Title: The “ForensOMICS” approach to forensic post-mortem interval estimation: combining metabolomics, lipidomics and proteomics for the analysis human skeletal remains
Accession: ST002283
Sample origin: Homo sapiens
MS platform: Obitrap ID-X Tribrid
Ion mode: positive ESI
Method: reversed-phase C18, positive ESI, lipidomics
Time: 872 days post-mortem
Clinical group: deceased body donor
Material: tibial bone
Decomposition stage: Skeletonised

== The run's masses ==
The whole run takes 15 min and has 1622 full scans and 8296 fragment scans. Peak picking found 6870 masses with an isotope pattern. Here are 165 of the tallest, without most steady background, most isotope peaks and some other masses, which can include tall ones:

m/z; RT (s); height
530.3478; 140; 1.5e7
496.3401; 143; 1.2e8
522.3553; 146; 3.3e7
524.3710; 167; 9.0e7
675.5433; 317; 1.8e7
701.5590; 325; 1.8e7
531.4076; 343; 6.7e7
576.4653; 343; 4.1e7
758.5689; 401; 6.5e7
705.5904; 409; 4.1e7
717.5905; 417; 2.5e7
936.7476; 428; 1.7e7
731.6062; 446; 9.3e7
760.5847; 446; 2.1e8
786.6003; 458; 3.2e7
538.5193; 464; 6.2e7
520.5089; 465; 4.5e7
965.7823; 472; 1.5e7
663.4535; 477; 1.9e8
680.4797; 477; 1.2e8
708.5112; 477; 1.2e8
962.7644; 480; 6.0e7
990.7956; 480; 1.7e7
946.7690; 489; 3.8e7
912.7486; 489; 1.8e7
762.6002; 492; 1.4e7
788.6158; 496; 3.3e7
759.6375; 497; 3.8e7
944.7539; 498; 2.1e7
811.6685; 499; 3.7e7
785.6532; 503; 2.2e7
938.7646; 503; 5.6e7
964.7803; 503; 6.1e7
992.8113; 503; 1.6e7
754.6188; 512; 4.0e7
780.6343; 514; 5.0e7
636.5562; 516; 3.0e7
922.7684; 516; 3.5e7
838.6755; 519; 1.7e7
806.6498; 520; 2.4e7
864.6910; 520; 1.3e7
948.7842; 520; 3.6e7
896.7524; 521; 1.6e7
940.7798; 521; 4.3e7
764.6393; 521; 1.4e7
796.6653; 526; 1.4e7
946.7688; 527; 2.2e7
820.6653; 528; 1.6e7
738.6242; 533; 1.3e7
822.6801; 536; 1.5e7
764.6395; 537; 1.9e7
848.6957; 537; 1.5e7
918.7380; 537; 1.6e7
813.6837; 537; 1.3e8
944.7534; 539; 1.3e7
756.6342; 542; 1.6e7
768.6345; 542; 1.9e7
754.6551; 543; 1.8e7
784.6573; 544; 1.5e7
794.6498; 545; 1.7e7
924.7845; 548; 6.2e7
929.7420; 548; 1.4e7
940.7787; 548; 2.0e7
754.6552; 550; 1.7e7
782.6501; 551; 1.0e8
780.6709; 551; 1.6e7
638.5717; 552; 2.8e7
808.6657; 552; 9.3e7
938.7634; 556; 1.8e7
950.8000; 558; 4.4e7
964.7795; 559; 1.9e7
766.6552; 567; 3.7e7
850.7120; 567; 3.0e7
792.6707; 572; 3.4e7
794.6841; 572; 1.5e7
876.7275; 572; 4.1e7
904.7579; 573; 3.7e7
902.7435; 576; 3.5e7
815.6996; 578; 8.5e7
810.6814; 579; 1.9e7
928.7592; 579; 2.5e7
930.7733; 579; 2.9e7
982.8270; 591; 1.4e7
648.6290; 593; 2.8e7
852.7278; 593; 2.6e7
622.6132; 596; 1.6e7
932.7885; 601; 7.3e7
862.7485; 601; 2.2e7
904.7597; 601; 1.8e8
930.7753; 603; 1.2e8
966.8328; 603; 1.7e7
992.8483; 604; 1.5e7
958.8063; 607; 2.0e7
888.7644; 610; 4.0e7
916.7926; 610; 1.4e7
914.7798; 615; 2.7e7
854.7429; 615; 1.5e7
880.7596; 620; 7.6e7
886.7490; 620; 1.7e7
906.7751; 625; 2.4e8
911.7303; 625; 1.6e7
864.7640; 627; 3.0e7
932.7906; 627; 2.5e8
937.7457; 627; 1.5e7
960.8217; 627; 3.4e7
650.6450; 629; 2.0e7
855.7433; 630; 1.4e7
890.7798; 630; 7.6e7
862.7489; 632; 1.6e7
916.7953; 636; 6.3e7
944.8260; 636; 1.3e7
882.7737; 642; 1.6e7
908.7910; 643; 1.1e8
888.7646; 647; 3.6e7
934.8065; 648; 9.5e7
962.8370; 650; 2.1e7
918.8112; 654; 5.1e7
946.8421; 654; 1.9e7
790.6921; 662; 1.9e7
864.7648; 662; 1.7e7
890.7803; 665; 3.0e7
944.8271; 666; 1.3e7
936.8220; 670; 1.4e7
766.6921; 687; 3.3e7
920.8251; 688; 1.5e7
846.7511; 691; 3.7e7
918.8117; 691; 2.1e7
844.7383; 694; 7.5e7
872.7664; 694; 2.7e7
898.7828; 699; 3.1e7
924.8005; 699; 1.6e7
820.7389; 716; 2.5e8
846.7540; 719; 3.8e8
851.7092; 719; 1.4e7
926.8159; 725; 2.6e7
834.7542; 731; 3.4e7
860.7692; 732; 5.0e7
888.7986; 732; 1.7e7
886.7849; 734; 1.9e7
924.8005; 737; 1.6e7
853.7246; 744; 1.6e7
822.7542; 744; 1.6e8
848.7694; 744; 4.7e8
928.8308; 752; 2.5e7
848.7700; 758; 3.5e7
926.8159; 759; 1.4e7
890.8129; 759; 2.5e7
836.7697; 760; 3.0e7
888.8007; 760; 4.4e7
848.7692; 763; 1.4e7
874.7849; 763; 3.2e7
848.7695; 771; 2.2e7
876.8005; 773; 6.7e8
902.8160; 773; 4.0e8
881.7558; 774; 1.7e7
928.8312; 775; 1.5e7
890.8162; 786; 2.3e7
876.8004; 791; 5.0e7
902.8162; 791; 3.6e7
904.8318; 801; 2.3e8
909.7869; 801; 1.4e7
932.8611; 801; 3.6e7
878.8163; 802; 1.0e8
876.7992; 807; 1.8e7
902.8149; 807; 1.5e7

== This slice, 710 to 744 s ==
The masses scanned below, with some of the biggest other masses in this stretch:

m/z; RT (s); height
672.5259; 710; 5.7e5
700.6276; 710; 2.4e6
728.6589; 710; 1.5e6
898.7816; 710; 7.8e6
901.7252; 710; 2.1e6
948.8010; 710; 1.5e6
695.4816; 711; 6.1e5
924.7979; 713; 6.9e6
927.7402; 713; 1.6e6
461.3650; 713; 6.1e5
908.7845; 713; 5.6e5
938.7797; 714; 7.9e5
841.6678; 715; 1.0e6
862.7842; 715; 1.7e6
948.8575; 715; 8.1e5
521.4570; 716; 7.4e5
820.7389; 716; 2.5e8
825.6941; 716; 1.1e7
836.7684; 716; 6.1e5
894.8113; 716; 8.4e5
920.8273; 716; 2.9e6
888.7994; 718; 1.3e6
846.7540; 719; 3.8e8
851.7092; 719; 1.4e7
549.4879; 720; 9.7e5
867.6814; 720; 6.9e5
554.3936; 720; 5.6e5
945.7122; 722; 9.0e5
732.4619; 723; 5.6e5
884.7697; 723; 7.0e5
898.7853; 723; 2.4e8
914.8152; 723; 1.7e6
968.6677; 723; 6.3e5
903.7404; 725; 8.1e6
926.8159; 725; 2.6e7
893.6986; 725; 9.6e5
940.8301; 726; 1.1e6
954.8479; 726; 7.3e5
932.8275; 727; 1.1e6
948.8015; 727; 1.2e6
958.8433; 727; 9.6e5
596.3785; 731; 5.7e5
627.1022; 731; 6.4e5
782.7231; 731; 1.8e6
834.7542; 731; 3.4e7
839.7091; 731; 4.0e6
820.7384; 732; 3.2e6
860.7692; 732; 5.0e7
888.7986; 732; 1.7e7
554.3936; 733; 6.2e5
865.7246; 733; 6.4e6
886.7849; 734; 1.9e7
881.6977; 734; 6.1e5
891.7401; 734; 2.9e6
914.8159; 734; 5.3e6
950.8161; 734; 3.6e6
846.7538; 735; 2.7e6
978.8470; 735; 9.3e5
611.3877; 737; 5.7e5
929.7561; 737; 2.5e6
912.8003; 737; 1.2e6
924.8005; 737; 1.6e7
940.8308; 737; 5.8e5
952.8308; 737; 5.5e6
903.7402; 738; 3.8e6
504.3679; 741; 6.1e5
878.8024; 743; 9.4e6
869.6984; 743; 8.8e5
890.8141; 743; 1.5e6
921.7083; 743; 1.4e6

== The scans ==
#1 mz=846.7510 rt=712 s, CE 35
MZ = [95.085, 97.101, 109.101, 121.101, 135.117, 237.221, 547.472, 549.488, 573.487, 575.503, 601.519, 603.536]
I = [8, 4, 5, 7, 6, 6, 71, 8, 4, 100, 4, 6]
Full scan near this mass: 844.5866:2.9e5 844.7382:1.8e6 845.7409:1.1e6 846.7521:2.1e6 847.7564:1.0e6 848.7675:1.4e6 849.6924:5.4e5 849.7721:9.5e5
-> Level 3: TG 50:3 | C53H96O6 | [M+NH4]+.
Annotated peaks: 603.536 C39H71O4+; 601.519 C39H69O4+; 575.503 C37H67O4+; 573.487 C37H65O4+; 549.488 C35H65O4+; 547.472 C35H63O4+; 237.221 C16H29O+; 109.101 C8H13+; 97.101 C7H13+; 95.085 C7H11+

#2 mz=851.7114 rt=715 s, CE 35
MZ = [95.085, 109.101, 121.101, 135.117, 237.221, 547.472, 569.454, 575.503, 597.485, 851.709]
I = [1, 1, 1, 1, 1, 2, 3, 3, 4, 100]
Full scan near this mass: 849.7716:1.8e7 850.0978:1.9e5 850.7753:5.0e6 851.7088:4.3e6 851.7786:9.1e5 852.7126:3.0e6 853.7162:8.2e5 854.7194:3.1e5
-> Elutes with scan 1, and together they fit one molecule, C53H96O6, as [M+NH4]+ there and [M+Na]+ here. That would make the ion C53H96NaO6+.
Annotated peaks: 851.709 C53H96NaO6+ precursor; 575.503 C37H67O4+; 547.472 C35H63O4+; 237.221 C16H29O+; 109.101 C8H13+; 95.085 C7H11+

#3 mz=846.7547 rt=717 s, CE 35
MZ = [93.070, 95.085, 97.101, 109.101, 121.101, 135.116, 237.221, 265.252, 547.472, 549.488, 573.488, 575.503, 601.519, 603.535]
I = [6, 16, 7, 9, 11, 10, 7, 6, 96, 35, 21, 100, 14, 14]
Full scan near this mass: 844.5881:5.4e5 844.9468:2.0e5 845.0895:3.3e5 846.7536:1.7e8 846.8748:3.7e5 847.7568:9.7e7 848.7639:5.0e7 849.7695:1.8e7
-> triacylglycerol; TG 50:3; C53H96O6; [M+NH4]+.
Annotated peaks: 603.535 C39H71O4+; 601.519 C39H69O4+; 575.503 C37H67O4+; 573.488 C37H65O4+; 549.488 C35H65O4+; 547.472 C35H63O4+; 265.252 C18H33O+; 237.221 C16H29O+; 109.101 C8H13+; 97.101 C7H13+; 95.085 C7H11+; 93.070 C7H9+

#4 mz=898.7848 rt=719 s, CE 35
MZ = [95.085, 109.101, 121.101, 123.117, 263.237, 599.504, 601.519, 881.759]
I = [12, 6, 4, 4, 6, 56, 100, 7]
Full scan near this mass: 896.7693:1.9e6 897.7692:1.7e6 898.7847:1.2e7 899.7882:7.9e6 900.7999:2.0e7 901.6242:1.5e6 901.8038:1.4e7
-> triacylglycerol; TG 54:5; C57H100O6; [M+NH4]+.
Annotated peaks: 881.759 C57H101O6+; 601.519 C39H69O4+; 599.504 C39H67O4+; 263.237 C18H31O+; 123.117 C9H15+; 109.101 C8H13+; 95.085 C7H11+

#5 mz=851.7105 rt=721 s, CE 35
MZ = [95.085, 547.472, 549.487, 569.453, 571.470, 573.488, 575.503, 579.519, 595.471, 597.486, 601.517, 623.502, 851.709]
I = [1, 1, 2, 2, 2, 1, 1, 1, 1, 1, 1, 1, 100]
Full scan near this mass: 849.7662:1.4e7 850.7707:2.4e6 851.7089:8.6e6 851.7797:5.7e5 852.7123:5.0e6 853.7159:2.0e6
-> Appears at about the same time as scan 1, and together they fit one molecule, C53H96O6, as [M+NH4]+ there and [M+Na]+ here. The ion is then C53H96NaO6+.
Annotated peaks: 851.709 C53H96NaO6+ precursor; 623.502 C39H68NaO4+; 595.471 C37H64NaO4+; 573.488 C37H65O4+; 547.472 C35H63O4+; 95.085 C7H11+

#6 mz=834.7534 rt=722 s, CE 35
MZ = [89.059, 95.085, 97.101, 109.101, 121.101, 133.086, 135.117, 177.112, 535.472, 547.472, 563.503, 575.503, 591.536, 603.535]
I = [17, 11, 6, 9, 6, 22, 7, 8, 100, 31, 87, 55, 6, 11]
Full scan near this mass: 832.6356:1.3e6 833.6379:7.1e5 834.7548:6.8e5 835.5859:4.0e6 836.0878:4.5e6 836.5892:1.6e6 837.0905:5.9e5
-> Level 3: TG 49:2 | C52H96O6 | [M+NH4]+. Sum composition; the individual chains are not resolved.
Annotated peaks: 603.535 C39H71O4+; 591.536 C38H71O4+; 575.503 C37H67O4+; 563.503 C36H67O4+; 547.472 C35H63O4+; 535.472 C34H63O4+; 109.101 C8H13+; 97.101 C7H13+; 95.085 C7H11+

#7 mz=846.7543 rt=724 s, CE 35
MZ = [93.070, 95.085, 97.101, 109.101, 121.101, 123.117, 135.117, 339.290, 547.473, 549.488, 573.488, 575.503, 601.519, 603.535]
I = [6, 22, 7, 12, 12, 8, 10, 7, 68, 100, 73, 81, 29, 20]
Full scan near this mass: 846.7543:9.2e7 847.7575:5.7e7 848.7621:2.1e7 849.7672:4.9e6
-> Lipid: TG 50:3 (C53H96O6, [M+NH4]+).
Annotated peaks: 603.535 C39H71O4+; 601.519 C39H69O4+; 575.503 C37H67O4+; 573.488 C37H65O4+; 549.488 C35H65O4+; 547.473 C35H63O4+; 339.290 C21H39O3+; 123.117 C9H15+; 109.101 C8H13+; 97.101 C7H13+; 95.085 C7H11+; 93.070 C7H9+

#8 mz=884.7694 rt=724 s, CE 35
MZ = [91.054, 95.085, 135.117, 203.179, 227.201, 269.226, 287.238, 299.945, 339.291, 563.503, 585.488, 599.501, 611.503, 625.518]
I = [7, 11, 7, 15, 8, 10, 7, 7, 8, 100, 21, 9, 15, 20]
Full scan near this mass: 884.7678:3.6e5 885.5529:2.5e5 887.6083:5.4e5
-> [M+NH4]+ of TG 53:5, C56H98O6 (rule-based lipid annotation).
Annotated peaks: 625.518 C41H69O4+; 611.503 C40H67O4+; 599.501 C39H67O4+; 585.488 C38H65O4+; 563.503 C36H67O4+; 287.238 C20H31O+; 269.226 C20H29+; 227.201 C14H27O2+; 203.179 C15H23+; 95.085 C7H11+; 91.054 C7H7+

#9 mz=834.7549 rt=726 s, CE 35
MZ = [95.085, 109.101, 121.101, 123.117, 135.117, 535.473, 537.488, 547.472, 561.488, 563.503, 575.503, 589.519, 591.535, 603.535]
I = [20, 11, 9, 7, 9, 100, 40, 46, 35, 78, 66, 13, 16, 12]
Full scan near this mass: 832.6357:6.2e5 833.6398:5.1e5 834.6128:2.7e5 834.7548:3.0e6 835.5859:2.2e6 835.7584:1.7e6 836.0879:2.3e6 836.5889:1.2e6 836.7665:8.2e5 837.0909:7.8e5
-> triacylglycerol; TG 49:2; C52H96O6; [M+NH4]+.
Annotated peaks: 603.535 C39H71O4+; 591.535 C38H71O4+; 589.519 C38H69O4+; 575.503 C37H67O4+; 563.503 C36H67O4+; 561.488 C36H65O4+; 547.472 C35H63O4+; 537.488 C34H65O4+; 535.473 C34H63O4+; 123.117 C9H15+; 109.101 C8H13+; 95.085 C7H11+

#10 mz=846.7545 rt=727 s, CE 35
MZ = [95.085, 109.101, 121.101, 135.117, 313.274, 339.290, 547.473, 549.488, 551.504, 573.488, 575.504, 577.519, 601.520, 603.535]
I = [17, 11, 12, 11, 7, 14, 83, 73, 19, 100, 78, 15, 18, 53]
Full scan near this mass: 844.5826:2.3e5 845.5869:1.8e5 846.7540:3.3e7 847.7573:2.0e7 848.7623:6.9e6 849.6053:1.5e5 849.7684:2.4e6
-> Lipid: TG 50:3 (C53H96O6, [M+NH4]+).
Annotated peaks: 603.535 C39H71O4+; 601.520 C39H69O4+; 577.519 C37H69O4+; 575.504 C37H67O4+; 573.488 C37H65O4+; 551.504 C35H67O4+; 549.488 C35H65O4+; 547.473 C35H63O4+; 339.290 C21H39O3+; 313.274 C19H37O3+; 109.101 C8H13+; 95.085 C7H11+

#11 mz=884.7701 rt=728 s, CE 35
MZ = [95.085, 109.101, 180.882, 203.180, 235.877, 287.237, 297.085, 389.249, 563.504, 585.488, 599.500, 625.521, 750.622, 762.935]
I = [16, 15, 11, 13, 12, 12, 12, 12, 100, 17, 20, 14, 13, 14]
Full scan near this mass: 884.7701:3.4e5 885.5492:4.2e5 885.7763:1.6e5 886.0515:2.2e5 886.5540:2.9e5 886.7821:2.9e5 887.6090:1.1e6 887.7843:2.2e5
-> Level 3: TG 53:5 | C56H98O6 | [M+NH4]+.
Annotated peaks: 625.521 C41H69O4+; 599.500 C39H67O4+; 585.488 C38H65O4+; 563.504 C36H67O4+; 287.237 C20H31O+; 203.180 C15H23+; 109.101 C8H13+; 95.085 C7H11+

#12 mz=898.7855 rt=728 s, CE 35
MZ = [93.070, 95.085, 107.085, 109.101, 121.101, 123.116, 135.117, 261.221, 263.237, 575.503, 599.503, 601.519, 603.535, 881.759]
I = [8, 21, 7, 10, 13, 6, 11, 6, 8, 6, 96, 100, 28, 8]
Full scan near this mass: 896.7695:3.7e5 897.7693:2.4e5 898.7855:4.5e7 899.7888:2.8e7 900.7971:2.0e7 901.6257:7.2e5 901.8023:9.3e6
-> [M+NH4]+ of TG 54:5, C57H100O6 (rule-based lipid annotation).
Annotated peaks: 881.759 C57H101O6+; 603.535 C39H71O4+; 601.519 C39H69O4+; 599.503 C39H67O4+; 575.503 C37H67O4+; 263.237 C18H31O+; 261.221 C18H29O+; 123.116 C9H15+; 109.101 C8H13+; 107.085 C8H11+; 95.085 C7H11+; 93.070 C7H9+

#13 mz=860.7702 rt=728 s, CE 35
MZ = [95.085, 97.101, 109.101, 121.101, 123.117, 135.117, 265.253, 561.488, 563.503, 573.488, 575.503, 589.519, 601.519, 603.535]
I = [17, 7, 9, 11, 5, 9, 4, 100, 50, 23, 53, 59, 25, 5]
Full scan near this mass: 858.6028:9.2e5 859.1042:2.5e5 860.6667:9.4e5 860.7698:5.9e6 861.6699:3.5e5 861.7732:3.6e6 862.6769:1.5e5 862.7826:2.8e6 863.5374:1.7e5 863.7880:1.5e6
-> triacylglycerol; TG 51:3; C54H98O6; [M+NH4]+.
Annotated peaks: 603.535 C39H71O4+; 601.519 C39H69O4+; 589.519 C38H69O4+; 575.503 C37H67O4+; 573.488 C37H65O4+; 563.503 C36H67O4+; 561.488 C36H65O4+; 265.253 C18H33O+; 123.117 C9H15+; 109.101 C8H13+; 97.101 C7H13+; 95.085 C7H11+

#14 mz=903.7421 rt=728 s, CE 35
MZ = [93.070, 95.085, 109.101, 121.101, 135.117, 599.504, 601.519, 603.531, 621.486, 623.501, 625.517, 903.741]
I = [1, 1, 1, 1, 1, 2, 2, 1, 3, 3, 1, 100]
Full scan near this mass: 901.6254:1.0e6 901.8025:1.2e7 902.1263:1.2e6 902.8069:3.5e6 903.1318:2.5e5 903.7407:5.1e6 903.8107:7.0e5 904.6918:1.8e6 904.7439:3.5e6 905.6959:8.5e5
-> Appears at about the same time as scan 4, and together they fit one molecule, C57H100O6, as [M+NH4]+ there and [M+Na]+ here. That would make the ion C57H100NaO6+.
Annotated peaks: 903.741 C57H100NaO6+ precursor; 601.519 C39H69O4+; 599.504 C39H67O4+; 109.101 C8H13+; 95.085 C7H11+; 93.070 C7H9+

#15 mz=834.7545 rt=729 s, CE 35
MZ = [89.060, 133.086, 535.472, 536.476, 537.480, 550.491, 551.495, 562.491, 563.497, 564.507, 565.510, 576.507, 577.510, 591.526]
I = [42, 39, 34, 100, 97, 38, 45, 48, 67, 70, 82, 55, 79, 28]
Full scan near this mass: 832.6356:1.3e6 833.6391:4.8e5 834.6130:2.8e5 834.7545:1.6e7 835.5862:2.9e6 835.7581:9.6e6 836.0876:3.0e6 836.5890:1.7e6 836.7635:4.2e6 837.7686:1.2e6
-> triacylglycerol; TG 49:2; C52H96O6; [M+NH4]+.
Annotated peaks: 535.472 C34H63O4+

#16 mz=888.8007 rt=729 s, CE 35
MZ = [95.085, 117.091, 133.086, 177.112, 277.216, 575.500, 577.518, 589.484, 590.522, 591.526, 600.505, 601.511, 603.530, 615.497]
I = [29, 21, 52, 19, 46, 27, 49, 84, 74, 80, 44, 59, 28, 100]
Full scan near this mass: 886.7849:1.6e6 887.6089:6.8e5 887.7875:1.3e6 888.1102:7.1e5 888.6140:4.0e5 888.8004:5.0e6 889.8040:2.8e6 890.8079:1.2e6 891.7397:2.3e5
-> triacylglycerol; TG 53:3; C56H102O6; [M+NH4]+.
Annotated peaks: 589.484 C37H65O5+; 577.518 C37H69O4+; 575.500 C37H67O4+; 277.216 C18H29O2+; 117.091 C6H13O2+; 95.085 C7H11+

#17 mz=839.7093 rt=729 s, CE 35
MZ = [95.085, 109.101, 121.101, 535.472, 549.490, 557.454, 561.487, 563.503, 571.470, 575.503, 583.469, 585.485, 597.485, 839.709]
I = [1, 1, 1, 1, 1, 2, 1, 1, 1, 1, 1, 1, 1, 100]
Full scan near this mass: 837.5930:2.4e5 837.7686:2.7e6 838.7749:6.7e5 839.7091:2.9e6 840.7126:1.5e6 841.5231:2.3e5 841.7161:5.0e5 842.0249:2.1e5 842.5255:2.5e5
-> Appears at about the same time as scan 6, and the two masses fit one molecule, C52H96O6, as [M+NH4]+ there and [M+Na]+ here. The ion is then C52H96NaO6+.
Annotated peaks: 839.709 C52H96NaO6+ precursor; 597.485 C37H66NaO4+; 583.469 C36H64NaO4+; 575.503 C37H67O4+; 563.503 C36H67O4+; 561.487 C36H65O4+; 535.472 C34H63O4+; 109.101 C8H13+; 95.085 C7H11+

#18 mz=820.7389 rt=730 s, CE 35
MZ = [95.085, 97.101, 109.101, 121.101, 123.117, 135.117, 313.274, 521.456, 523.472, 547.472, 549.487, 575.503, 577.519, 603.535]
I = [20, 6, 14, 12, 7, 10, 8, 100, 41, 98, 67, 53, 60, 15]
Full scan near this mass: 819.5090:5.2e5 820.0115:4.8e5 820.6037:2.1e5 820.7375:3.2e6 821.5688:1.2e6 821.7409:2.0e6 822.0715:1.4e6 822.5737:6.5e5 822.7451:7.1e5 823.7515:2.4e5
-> Lipid: TG 48:2 (C51H94O6, [M+NH4]+). Only the total of carbons and double bonds is known.
Annotated peaks: 603.535 C39H71O4+; 577.519 C37H69O4+; 575.503 C37H67O4+; 549.487 C35H65O4+; 547.472 C35H63O4+; 523.472 C33H63O4+; 521.456 C33H61O4+; 313.274 C19H37O3+; 123.117 C9H15+; 109.101 C8H13+; 97.101 C7H13+; 95.085 C7H11+

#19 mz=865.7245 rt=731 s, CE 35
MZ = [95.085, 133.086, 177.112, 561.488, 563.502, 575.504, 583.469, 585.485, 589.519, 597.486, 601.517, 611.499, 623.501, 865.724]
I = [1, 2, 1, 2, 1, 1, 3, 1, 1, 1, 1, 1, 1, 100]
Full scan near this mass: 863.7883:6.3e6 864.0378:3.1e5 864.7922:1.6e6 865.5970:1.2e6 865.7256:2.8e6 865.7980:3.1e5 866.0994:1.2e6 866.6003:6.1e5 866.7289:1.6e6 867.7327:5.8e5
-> Elutes with scan 13, and the two masses fit one molecule, C54H98O6, as [M+NH4]+ there and [M+Na]+ here. So this ion is probably C54H98NaO6+.
Annotated peaks: 865.724 C54H98NaO6+ precursor; 623.501 C39H68NaO4+; 589.519 C38H69O4+; 575.504 C37H67O4+; 561.488 C36H65O4+; 95.085 C7H11+

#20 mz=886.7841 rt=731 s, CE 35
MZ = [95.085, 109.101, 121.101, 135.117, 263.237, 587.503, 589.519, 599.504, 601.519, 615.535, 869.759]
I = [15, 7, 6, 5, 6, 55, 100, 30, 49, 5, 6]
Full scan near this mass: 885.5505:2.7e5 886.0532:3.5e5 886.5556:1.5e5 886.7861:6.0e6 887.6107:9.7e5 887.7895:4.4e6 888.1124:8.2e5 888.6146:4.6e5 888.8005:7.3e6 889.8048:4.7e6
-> Lipid: TG 53:4 (C56H100O6, [M+NH4]+).
Annotated peaks: 869.759 C56H101O6+; 615.535 C40H71O4+; 601.519 C39H69O4+; 599.504 C39H67O4+; 589.519 C38H69O4+; 587.503 C38H67O4+; 263.237 C18H31O+; 109.101 C8H13+; 95.085 C7H11+

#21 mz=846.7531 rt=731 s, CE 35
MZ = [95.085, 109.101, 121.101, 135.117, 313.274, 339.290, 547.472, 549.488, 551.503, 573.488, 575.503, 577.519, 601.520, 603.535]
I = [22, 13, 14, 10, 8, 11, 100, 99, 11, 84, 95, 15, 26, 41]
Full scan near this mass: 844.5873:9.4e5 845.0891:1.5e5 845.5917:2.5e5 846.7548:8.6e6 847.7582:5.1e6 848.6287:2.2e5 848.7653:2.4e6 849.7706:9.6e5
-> triacylglycerol; TG 50:3; C53H96O6; [M+NH4]+.
Annotated peaks: 603.535 C39H71O4+; 601.520 C39H69O4+; 577.519 C37H69O4+; 575.503 C37H67O4+; 573.488 C37H65O4+; 551.503 C35H67O4+; 549.488 C35H65O4+; 547.472 C35H63O4+; 339.290 C21H39O3+; 313.274 C19H37O3+; 109.101 C8H13+; 95.085 C7H11+

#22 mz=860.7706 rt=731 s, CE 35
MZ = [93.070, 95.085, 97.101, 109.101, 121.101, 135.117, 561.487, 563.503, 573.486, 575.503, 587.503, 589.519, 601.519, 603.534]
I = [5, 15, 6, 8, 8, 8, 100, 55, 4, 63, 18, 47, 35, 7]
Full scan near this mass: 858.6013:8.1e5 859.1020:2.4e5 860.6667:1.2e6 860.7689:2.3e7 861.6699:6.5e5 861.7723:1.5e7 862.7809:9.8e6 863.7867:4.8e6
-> Level 3: TG 51:3 | C54H98O6 | [M+NH4]+.
Annotated peaks: 603.534 C39H71O4+; 601.519 C39H69O4+; 589.519 C38H69O4+; 587.503 C38H67O4+; 575.503 C37H67O4+; 573.486 C37H65O4+; 563.503 C36H67O4+; 561.487 C36H65O4+; 109.101 C8H13+; 97.101 C7H13+; 95.085 C7H11+; 93.070 C7H9+

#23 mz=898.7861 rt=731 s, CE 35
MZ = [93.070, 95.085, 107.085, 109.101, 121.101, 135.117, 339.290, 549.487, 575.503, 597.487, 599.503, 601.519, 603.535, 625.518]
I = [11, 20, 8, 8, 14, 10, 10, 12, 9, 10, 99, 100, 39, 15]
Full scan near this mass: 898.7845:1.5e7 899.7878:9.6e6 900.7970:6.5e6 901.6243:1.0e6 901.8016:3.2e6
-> Level 3: TG 54:5 | C57H100O6 | [M+NH4]+.
Annotated peaks: 625.518 C41H69O4+; 603.535 C39H71O4+; 601.519 C39H69O4+; 599.503 C39H67O4+; 597.487 C39H65O4+; 575.503 C37H67O4+; 549.487 C35H65O4+; 339.290 C21H39O3+; 109.101 C8H13+; 107.085 C8H11+; 95.085 C7H11+; 93.070 C7H9+

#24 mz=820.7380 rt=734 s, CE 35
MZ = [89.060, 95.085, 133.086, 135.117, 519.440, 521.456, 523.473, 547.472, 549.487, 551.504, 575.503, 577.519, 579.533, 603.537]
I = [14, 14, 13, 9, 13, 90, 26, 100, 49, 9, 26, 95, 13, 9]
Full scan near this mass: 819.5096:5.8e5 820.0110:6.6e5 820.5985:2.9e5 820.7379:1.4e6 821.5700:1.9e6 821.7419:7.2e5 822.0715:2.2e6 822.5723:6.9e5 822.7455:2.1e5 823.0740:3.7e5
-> Level 3: TG 48:2 | C51H94O6 | [M+NH4]+.
Annotated peaks: 579.533 C37H71O4+; 577.519 C37H69O4+; 575.503 C37H67O4+; 551.504 C35H67O4+; 549.487 C35H65O4+; 547.472 C35H63O4+; 523.473 C33H63O4+; 521.456 C33H61O4+; 519.440 C33H59O4+; 95.085 C7H11+

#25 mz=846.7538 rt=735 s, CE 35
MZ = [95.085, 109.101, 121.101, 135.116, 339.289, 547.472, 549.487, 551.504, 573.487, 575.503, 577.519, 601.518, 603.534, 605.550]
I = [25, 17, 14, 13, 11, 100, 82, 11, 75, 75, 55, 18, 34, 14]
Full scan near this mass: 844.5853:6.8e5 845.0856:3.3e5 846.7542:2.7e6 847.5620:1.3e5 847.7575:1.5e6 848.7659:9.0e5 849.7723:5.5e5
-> triacylglycerol; TG 50:3; C53H96O6; [M+NH4]+. Only the total of carbons and double bonds is known.
Annotated peaks: 605.550 C39H73O4+; 603.534 C39H71O4+; 601.518 C39H69O4+; 577.519 C37H69O4+; 575.503 C37H67O4+; 573.487 C37H65O4+; 551.504 C35H67O4+; 549.487 C35H65O4+; 547.472 C35H63O4+; 339.289 C21H39O3+; 109.101 C8H13+; 95.085 C7H11+

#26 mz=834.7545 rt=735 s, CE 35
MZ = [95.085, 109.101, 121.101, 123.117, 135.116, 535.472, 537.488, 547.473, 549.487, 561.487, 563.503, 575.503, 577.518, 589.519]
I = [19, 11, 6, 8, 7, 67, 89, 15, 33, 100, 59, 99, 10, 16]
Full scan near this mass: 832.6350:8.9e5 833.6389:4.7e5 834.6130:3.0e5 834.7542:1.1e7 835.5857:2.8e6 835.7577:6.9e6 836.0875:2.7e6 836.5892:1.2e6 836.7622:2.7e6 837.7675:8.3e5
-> [M+NH4]+ of TG 49:2, C52H96O6 (rule-based lipid annotation).
Annotated peaks: 589.519 C38H69O4+; 577.518 C37H69O4+; 575.503 C37H67O4+; 563.503 C36H67O4+; 561.487 C36H65O4+; 549.487 C35H65O4+; 547.473 C35H63O4+; 537.488 C34H65O4+; 535.472 C34H63O4+; 123.117 C9H15+; 109.101 C8H13+; 95.085 C7H11+

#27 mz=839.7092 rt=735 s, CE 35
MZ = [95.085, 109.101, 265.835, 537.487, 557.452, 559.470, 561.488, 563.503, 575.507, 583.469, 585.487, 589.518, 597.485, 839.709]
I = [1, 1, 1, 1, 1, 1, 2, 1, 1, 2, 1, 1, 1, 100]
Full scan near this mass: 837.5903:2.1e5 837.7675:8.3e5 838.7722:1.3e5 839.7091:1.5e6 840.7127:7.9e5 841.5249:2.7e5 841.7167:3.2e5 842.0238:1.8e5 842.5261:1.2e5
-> This mass peaks at the same time as that of scan 6, and together they fit one molecule, C52H96O6, as [M+NH4]+ there and [M+Na]+ here. That would make the ion C52H96NaO6+.
Annotated peaks: 839.709 C52H96NaO6+ precursor; 597.485 C37H66NaO4+; 583.469 C36H64NaO4+; 563.503 C36H67O4+; 561.488 C36H65O4+; 557.452 C34H62NaO4+; 537.487 C34H65O4+; 109.101 C8H13+; 95.085 C7H11+

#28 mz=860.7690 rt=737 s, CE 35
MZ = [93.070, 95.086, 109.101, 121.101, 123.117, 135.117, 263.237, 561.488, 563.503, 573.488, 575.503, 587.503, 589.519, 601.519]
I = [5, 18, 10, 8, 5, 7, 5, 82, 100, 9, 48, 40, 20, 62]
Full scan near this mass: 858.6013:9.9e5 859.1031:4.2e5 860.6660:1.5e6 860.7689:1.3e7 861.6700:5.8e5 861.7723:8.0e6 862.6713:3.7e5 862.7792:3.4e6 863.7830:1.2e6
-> Level 3: TG 51:3 | C54H98O6 | [M+NH4]+.
Annotated peaks: 601.519 C39H69O4+; 589.519 C38H69O4+; 587.503 C38H67O4+; 575.503 C37H67O4+; 573.488 C37H65O4+; 563.503 C36H67O4+; 561.488 C36H65O4+; 263.237 C18H31O+; 123.117 C9H15+; 109.101 C8H13+; 95.086 C7H11+; 93.070 C7H9+

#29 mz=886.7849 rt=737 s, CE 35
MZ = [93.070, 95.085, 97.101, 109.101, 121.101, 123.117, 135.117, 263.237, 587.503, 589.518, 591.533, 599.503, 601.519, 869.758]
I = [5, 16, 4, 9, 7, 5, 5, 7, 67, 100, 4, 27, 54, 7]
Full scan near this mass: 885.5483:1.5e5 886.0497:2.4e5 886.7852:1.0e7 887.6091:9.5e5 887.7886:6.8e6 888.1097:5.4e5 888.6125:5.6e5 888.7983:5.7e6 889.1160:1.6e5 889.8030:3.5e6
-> Lipid: TG 53:4 (C56H100O6, [M+NH4]+).
Annotated peaks: 869.758 C56H101O6+; 601.519 C39H69O4+; 599.503 C39H67O4+; 591.533 C38H71O4+; 589.518 C38H69O4+; 587.503 C38H67O4+; 263.237 C18H31O+; 123.117 C9H15+; 109.101 C8H13+; 97.101 C7H13+; 95.085 C7H11+; 93.070 C7H9+

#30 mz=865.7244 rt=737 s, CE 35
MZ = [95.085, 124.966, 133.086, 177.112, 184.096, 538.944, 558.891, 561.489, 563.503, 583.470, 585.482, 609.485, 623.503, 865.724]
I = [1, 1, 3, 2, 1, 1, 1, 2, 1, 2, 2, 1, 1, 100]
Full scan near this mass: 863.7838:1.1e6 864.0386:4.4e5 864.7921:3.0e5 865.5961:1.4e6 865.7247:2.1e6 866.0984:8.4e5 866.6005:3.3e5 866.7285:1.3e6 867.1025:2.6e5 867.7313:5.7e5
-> Comes out with scan 13, and the two masses fit one molecule, C54H98O6, as [M+NH4]+ there and [M+Na]+ here. That would make the ion C54H98NaO6+.
Annotated peaks: 865.724 C54H98NaO6+ precursor; 609.485 C38H66NaO4+; 585.482 C36H66NaO4+; 563.503 C36H67O4+; 561.489 C36H65O4+; 95.085 C7H11+

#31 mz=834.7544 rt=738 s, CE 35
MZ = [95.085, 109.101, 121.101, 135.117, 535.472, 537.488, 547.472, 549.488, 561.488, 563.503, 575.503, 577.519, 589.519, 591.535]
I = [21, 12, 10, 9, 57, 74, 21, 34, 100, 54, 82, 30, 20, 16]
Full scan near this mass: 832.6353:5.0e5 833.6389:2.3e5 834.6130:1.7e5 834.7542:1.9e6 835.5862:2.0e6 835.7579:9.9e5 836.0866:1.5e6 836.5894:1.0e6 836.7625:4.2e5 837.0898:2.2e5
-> Level 3: TG 49:2 | C52H96O6 | [M+NH4]+. Sum composition; the individual chains are not resolved.
Annotated peaks: 591.535 C38H71O4+; 589.519 C38H69O4+; 577.519 C37H69O4+; 575.503 C37H67O4+; 563.503 C36H67O4+; 561.488 C36H65O4+; 549.488 C35H65O4+; 547.472 C35H63O4+; 537.488 C34H65O4+; 535.472 C34H63O4+; 109.101 C8H13+; 95.085 C7H11+

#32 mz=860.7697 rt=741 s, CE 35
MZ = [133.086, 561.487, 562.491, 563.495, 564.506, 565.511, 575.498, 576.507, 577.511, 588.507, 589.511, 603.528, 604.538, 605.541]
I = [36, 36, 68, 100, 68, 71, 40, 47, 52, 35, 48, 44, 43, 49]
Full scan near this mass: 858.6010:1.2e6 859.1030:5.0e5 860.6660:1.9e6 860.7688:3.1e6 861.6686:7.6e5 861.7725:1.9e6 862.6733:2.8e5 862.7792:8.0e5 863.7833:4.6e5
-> Lipid: TG 51:3 (C54H98O6, [M+NH4]+).
Annotated peaks: 561.487 C36H65O4+

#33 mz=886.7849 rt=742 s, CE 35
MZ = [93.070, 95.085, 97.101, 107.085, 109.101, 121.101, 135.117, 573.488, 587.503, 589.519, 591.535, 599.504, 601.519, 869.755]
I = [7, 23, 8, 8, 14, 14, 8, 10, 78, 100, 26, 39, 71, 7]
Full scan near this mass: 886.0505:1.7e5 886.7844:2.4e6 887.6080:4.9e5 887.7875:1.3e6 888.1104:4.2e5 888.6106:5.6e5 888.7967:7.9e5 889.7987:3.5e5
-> Lipid: TG 53:4 (C56H100O6, [M+NH4]+).
Annotated peaks: 869.755 C56H101O6+; 601.519 C39H69O4+; 599.504 C39H67O4+; 591.535 C38H71O4+; 589.519 C38H69O4+; 587.503 C38H67O4+; 573.488 C37H65O4+; 109.101 C8H13+; 107.085 C8H11+; 97.101 C7H13+; 95.085 C7H11+; 93.070 C7H9+

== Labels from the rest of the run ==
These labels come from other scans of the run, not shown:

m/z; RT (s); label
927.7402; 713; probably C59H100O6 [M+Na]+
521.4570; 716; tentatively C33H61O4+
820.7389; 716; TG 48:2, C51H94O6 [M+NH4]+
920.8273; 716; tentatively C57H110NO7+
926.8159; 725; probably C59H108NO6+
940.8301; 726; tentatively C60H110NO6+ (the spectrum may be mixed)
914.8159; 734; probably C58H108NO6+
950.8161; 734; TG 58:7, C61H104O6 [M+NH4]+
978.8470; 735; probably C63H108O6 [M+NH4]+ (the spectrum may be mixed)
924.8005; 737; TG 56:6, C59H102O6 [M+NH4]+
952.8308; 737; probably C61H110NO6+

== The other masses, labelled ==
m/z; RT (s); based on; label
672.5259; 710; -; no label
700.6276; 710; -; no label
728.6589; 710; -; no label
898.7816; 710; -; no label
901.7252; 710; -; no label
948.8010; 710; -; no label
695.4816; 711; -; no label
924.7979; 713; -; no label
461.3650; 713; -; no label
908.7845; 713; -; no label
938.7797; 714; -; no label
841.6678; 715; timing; probably [M+K]+ of the molecule that gives 820.7389 (TG 48:2)
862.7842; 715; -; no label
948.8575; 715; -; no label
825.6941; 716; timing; probably [M+Na]+ of the molecule that gives 820.7389 (TG 48:2)
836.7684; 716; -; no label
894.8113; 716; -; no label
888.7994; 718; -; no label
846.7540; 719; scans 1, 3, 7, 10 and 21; TG 50:3, C53H96O6 [M+NH4]+
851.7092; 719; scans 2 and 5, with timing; probably [M+Na]+ of the molecule that gives 846.7540 (TG 50:3)
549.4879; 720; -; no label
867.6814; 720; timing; probably [M+K]+ of the molecule that gives 846.7540 (TG 50:3)
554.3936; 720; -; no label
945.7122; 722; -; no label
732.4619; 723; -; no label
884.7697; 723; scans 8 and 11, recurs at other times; TG 53:5, C56H98O6 [M+NH4]+ (perhaps background, or a peak's tail)
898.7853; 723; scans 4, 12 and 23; TG 54:5, C57H100O6 [M+NH4]+
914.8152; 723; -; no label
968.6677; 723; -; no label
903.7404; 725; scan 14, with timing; probably [M+Na]+ of the molecule that gives 898.7853 (TG 54:5)
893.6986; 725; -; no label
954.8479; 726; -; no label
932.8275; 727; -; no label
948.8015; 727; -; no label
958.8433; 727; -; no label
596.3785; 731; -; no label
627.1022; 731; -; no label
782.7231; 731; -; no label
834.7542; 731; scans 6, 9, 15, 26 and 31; TG 49:2, C52H96O6 [M+NH4]+
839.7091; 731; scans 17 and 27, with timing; probably [M+Na]+ of the molecule that gives 834.7542 (TG 49:2)
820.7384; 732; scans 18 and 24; TG 48:2, C51H94O6 [M+NH4]+
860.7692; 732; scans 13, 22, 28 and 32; TG 51:3, C54H98O6 [M+NH4]+
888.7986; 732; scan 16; TG 53:3, C56H102O6 [M+NH4]+
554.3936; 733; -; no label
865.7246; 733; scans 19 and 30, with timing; probably [M+Na]+ of the molecule that gives 860.7692 (TG 51:3)
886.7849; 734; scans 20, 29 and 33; TG 53:4, C56H100O6 [M+NH4]+
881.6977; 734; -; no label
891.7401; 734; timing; probably [M+Na]+ of the molecule that gives 886.7849 (TG 53:4)
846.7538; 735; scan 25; TG 50:3, C53H96O6 [M+NH4]+
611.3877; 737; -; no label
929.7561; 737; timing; probably [M+Na]+ of the molecule that gives 924.8005 (TG 56:6)
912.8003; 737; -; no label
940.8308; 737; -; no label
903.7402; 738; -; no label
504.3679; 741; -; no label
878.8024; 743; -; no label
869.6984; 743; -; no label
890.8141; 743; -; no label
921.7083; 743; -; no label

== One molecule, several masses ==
- At 716 s, 3 masses probably come from one molecule, TG 48:2 (C51H94O6): 820.7389 [M+NH4]+, 825.6941 [M+Na]+ and 841.6678 [M+K]+.
- At 719 s, 3 masses probably come from one molecule, TG 50:3 (C53H96O6): 846.7540 [M+NH4]+, 851.7092 [M+Na]+ and 867.6814 [M+K]+.
- At 723 s, 2 masses probably come from one molecule, TG 54:5 (C57H100O6): 898.7853 [M+NH4]+ and 903.7404 [M+Na]+.
- At 731 s, 2 masses probably come from one molecule, TG 49:2 (C52H96O6): 834.7542 [M+NH4]+ and 839.7091 [M+Na]+.
- At 732 s, 2 masses probably come from one molecule, TG 51:3 (C54H98O6): 860.7692 [M+NH4]+ and 865.7246 [M+Na]+.
- At 734 s, 2 masses probably come from one molecule, TG 53:4 (C56H100O6): 886.7849 [M+NH4]+ and 891.7401 [M+Na]+.
- At 737 s, 2 masses probably come from one molecule, TG 56:6 (C59H102O6): 924.8005 [M+NH4]+ and 929.7561 [M+Na]+.